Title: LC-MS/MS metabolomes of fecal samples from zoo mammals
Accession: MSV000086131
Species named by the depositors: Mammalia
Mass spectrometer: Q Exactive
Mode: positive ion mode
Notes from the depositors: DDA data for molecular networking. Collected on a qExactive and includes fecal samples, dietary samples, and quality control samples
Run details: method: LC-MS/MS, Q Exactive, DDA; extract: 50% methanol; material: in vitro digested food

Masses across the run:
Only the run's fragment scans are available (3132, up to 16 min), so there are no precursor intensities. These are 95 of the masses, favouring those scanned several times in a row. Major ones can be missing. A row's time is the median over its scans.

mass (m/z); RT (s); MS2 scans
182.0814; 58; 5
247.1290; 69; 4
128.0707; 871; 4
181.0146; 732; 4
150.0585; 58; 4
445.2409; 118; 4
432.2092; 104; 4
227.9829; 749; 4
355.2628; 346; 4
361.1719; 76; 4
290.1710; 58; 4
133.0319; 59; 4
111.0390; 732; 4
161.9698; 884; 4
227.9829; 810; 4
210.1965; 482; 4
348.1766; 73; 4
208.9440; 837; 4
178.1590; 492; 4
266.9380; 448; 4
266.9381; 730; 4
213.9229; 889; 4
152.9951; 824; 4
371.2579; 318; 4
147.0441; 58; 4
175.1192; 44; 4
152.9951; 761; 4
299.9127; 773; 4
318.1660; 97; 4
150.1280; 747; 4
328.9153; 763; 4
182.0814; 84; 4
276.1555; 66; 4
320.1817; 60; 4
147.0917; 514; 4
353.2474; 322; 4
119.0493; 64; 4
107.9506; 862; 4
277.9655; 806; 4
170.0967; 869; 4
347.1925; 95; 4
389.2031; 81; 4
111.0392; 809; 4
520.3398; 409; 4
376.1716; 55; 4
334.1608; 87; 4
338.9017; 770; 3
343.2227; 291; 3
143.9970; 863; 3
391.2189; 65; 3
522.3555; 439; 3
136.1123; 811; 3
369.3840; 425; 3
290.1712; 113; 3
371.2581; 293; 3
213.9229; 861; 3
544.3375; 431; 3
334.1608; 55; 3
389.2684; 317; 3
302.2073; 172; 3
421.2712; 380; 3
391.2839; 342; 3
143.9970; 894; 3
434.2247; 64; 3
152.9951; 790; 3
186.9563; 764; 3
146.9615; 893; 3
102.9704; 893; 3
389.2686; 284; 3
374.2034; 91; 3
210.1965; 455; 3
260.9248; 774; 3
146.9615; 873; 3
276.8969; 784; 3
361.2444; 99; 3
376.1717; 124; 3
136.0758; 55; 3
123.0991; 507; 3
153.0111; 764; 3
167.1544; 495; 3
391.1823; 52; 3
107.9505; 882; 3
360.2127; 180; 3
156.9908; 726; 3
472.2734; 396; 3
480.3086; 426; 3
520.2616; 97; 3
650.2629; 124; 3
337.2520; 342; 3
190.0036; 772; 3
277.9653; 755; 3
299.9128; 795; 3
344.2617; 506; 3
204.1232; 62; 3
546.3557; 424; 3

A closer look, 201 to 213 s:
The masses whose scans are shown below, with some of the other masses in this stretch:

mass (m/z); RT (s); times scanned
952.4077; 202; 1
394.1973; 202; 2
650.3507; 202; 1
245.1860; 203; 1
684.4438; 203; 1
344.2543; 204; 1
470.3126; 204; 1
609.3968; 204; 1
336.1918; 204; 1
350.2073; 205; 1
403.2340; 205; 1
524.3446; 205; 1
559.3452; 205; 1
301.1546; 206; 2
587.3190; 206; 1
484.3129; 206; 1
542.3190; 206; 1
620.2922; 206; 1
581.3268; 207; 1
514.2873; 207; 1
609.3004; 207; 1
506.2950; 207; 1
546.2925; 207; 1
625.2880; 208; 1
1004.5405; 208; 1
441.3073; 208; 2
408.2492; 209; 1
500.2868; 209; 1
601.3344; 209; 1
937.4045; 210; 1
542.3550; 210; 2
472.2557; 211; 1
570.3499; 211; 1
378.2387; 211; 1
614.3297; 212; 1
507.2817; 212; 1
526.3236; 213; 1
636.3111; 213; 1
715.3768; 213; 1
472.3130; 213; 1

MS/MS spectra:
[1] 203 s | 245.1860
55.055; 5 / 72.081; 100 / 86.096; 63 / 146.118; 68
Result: Assigned ions: 146.118 C7H16NO2+, 86.096 C5H12N+, 72.081 C4H10N+. C12H25N2O3+; most likely C12H24N2O3 as [M+H]+. No structure assigned. Likely class: Carboxylic acids and derivatives.

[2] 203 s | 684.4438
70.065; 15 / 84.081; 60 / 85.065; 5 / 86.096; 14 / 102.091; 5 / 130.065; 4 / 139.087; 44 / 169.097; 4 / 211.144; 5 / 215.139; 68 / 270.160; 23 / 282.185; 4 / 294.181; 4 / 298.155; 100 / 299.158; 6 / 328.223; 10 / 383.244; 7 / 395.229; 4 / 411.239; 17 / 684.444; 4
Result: By mass alone: 139.087 C7H11N2O+, 102.091 C5H12NO+, 86.096 C5H12N+, 84.081 C5H10N+, 70.065 C4H8N+. Possible markers: 84.081 (lysine or pipecolate immonium), 70.065 (proline immonium). Ranked ion formulas (unconfirmed): C35H62N3O10+ 0.33. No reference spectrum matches.

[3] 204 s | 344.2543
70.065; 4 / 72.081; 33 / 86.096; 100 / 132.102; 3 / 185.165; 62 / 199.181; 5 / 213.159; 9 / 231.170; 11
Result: C17H34N3O4+; most likely C17H33N3O4 as [M+H]+. No structure assigned.
Possible structures for C17H33N3O4 [M+H]+ (probability):
Val-Ile-Ile, CCC(C)C(NC(=O)C(NC(=O)C(N)C(C)C)C(C)CC)C(=O)O 0.06
Val-Ile-Leu, CCC(C)C(NC(=O)C(N)C(C)C)C(=O)NC(CC(C)C)C(=O)O 0.04
Val-Leu-Ile, CCC(C)C(NC(=O)C(CC(C)C)NC(=O)C(N)C(C)C)C(=O)O 0.03
not listed 0.87

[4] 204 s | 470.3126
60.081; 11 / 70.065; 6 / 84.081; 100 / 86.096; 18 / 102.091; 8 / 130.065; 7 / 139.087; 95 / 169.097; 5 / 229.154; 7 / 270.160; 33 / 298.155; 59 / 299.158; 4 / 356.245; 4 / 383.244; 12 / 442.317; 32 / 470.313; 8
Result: Losses from the precursor: CO to 442.317. By mass alone: 139.087 C7H11N2O+, 102.091 C5H12NO+, 86.096 C5H12N+, 84.081 C5H10N+, 60.081 C3H10N+. Possible markers: 86.096 (leucine or isoleucine immonium), 84.081 (lysine or pipecolate immonium). Ranked ion formulas (unconfirmed): C26H40N5O3+ 0.40. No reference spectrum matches.

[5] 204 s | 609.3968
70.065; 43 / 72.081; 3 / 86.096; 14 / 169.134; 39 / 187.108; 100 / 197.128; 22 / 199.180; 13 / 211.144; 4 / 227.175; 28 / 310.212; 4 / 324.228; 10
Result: Tentatively CCC(C)C(N)C(=O)NC(CC(C)C)C(=O)N1CCCC1C(=O)NC(C(=O)N1CCCC1C(=O)NC(C)C(=O)O)C(C)C or a related isomer (C30H52N6O7, [M+H]+). Likely class: Polypeptides.
Possible structures for C30H52N6O7 [M+H]+ (probability):
CCC(C)C(N)C(=O)NC(CC(C)C)C(=O)N1CCCC1C(=O)NC(C(=O)N1CCCC1C(=O)NC(C)C(=O)O)C(C)C 0.18
CC(C)CC(N)C(=O)NC(CC(C)C)C(=O)N1CCCC1C(=O)NC(C(=O)N1CCCC1C(=O)NC(C)C(=O)O)C(C)C (in silico) 0.03
not listed 0.79

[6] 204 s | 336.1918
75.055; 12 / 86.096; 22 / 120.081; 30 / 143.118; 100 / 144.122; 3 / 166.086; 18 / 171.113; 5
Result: C17H26N3O4+; most likely C17H25N3O4 as [M+H]+. No structure assigned.
Possible structures for C17H25N3O4 [M+H]+ (probability):
Gly-Ile-Phe, CCC(C)C(NC(=O)CN)C(=O)NC(Cc1ccccc1)C(=O)O 0.22
Gly-Leu-Phe, CC(C)CC(NC(=O)CN)C(=O)NC(Cc1ccccc1)C(=O)O 0.19
not listed 0.59

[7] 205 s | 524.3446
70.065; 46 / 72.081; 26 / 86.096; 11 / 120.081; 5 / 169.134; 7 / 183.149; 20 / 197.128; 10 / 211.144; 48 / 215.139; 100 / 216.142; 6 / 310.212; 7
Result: C26H46N5O6+; most likely C26H45N5O6 as [M+H]+. No structure assigned.

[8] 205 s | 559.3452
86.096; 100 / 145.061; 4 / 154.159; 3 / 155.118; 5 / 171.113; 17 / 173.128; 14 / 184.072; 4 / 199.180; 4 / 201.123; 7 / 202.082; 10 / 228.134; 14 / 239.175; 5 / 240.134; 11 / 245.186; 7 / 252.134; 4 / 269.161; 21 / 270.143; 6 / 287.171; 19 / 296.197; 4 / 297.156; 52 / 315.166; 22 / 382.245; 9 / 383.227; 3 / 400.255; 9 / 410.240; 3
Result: C25H47N6O8+; most likely C25H46N6O8 as [M+H]+. No structure assigned. Likely class: Carboxylic acids and derivatives.

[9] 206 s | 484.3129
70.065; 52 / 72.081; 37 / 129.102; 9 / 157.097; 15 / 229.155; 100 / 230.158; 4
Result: Composition C23H42N5O6+; not identified further.

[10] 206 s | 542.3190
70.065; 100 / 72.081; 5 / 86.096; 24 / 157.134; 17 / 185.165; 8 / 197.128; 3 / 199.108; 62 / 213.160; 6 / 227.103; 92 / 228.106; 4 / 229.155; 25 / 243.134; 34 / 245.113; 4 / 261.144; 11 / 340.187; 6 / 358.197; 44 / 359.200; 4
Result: C25H44N5O8+; most likely C25H43N5O8 as [M+H]+. No structure assigned. Likely class: Polypeptides.

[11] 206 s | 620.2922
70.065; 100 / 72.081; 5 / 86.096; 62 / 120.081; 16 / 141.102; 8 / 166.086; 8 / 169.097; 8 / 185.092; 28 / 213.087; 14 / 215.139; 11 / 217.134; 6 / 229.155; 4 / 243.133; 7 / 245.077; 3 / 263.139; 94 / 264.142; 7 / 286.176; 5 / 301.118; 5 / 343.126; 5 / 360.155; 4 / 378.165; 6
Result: Peaks explained: 263.139 C14H19N2O3+, 185.092 C8H13N2O3+, 86.096 C5H12N+, 70.065 C4H8N+. C29H42N5O10+; most likely C29H41N5O10 as [M+H]+. No structure assigned. Likely class: Polypeptides.
Possible structures for C29H41N5O10 [M+H]+ (probability):
CCC(C)C(N)C(=O)NC(CCC(=O)O)C(=O)NC(CC(=O)O)C(=O)N1CCCC1C(=O)NC(Cc1ccccc1)C(=O)O (in silico) 0.20
not listed 0.80

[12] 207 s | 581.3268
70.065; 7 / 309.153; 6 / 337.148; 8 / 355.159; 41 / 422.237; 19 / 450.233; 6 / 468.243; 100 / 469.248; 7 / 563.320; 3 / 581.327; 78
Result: Elutes with scan 8, and the two masses fit one molecule, C25H46N6O8, as [M+H]+ there and [M+Na]+ here. That would make the ion C25H46N6NaO8+.

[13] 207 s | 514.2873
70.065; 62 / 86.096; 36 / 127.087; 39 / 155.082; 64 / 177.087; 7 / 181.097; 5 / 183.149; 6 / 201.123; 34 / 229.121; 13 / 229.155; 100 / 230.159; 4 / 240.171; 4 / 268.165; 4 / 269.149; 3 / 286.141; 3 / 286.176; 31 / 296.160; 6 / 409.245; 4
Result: By mass alone: 155.082 C7H11N2O2+, 127.087 C6H11N2O+, 86.096 C5H12N+, 70.065 C4H8N+. Possible markers: 86.096 (leucine or isoleucine immonium), 70.065 (proline immonium). Ranked ion formulas (unconfirmed): C23H40N5O8+ 0.23. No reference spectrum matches.

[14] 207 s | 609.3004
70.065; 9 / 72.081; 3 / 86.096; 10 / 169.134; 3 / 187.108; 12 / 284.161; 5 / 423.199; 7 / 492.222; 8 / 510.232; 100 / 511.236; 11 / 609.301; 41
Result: Assigned ions: 510.232 C24H33N5NaO6+, 492.222 C24H31N5NaO5+, 284.161 C13H22N3O4+, 187.108 C8H15N2O3+, 86.096 C5H12N+, 70.065 C4H8N+. C29H42N6NaO7+; most likely C29H42N6O7 as [M+Na]+. No structure assigned.

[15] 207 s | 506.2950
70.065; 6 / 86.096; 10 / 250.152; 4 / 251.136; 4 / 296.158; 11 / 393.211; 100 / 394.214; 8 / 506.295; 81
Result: C23H41N5NaO6+; most likely C23H41N5O6 as [M+Na]+. No structure assigned.

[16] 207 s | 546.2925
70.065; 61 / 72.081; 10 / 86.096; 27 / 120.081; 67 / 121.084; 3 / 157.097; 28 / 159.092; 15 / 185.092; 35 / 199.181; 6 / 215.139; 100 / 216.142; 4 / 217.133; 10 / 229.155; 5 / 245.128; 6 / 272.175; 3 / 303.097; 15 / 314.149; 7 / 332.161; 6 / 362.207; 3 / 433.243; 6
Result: C27H40N5O7+; most likely C27H39N5O7 as [M+H]+. No structure assigned. Likely class: Polypeptides.
Possible structures for C27H39N5O7 [M+H]+ (probability):
CC(C)C(NC(=O)C1CCCN1C(=O)C(CO)NC(=O)C1CCCN1C(=O)C(N)Cc1ccccc1)C(=O)O (in silico) 0.22
not listed 0.78

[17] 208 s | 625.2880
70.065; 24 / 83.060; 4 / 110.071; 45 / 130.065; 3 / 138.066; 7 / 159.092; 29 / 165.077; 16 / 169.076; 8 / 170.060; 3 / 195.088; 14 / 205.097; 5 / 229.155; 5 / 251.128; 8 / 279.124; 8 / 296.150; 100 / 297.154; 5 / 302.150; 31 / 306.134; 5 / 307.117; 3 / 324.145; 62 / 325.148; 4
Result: Fragment formulas: 324.145 C17H18N5O2+, 296.150 C16H18N5O+, 110.071 C5H8N3+. Composition C33H37N8O5+; not identified further. Likely class: Polypeptides.

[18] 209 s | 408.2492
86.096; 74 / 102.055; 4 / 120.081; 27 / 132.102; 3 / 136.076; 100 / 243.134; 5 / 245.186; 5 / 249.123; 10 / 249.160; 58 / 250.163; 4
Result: Assigned ions: 249.160 C14H21N2O2+, 136.076 C8H10NO+, 120.081 C8H10N+, 86.096 C5H12N+. Tentatively Tyr-Leu-Ile, CCC(C)C(NC(=O)C(CC(C)C)NC(=O)C(N)Cc1ccc(O)cc1)C(=O)O or a related isomer (C21H33N3O5, [M+H]+).

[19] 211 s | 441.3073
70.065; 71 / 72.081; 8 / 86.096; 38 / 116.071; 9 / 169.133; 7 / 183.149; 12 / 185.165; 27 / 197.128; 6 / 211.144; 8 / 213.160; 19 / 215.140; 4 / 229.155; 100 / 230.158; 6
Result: C22H41N4O5+; most likely C22H40N4O5 as [M+H]+. No structure assigned.

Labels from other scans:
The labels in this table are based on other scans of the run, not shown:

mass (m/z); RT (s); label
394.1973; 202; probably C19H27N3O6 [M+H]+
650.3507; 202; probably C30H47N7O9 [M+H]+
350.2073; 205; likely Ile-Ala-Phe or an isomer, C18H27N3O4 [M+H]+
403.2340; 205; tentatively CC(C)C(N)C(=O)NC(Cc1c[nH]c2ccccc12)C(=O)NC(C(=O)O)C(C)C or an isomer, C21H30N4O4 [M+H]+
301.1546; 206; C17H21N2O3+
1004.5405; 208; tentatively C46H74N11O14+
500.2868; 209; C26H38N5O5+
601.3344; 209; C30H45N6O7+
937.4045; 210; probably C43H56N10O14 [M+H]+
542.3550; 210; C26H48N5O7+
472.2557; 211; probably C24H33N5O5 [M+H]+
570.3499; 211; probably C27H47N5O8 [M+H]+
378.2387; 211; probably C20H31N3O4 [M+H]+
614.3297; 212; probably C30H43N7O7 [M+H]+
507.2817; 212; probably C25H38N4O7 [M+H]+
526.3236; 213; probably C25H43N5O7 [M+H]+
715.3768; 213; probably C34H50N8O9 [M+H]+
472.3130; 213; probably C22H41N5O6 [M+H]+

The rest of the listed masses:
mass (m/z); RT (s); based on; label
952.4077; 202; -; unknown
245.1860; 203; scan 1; probably C12H24N2O3 [M+H]+
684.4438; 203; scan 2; unknown
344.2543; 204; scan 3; probably C17H33N3O4 [M+H]+
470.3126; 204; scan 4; unknown
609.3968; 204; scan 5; tentatively CCC(C)C(N)C(=O)NC(CC(C)C)C(=O)N1CCCC1C(=O)NC(C(=O)N1CCCC1C(=O)NC(C)C(=O)O)C(C)C or an isomer, C30H52N6O7 [M+H]+
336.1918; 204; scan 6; probably C17H25N3O4 [M+H]+
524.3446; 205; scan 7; probably C26H45N5O6 [M+H]+
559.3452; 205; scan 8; probably C25H46N6O8 [M+H]+
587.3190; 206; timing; probably [M+H]+ of the molecule that gives 609.3004 (C29H42N6O7)
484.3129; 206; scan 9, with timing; probably [M+H]+ of the molecule that gives 506.2950 (C23H41N5O6)
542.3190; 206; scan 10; probably C25H43N5O8 [M+H]+
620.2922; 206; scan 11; probably C29H41N5O10 [M+H]+
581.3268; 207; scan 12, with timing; probably [M+Na]+ of the molecule that gives 559.3452 (C25H46N6O8)
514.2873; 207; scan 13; unknown
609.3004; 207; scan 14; probably C29H42N6O7 [M+Na]+
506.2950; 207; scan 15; probably C23H41N5O6 [M+Na]+
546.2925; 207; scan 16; probably C27H39N5O7 [M+H]+
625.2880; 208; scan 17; C33H37N8O5+
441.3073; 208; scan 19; probably C22H40N4O5 [M+H]+
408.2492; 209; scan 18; tentatively Tyr-Leu-Ile or an isomer, C21H33N3O5 [M+H]+
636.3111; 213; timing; probably [M+Na]+ of the molecule that gives 614.3297 (C30H43N7O7)

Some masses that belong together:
- At 205 s, 2 masses probably come from one molecule, C25H46N6O8: 559.3452 [M+H]+ and 581.3268 [M+Na]+.
- At 207 s, 2 masses probably come from one molecule, C29H42N6O7: 609.3004 [M+Na]+ and 587.3190 [M+H]+.
- At 207 s, 2 masses probably come from one molecule, C23H41N5O6: 506.2950 [M+Na]+ and 484.3129 [M+H]+.
- At 212 s, 2 masses probably come from one molecule, C30H43N7O7: 614.3297 [M+H]+ and 636.3111 [M+Na]+.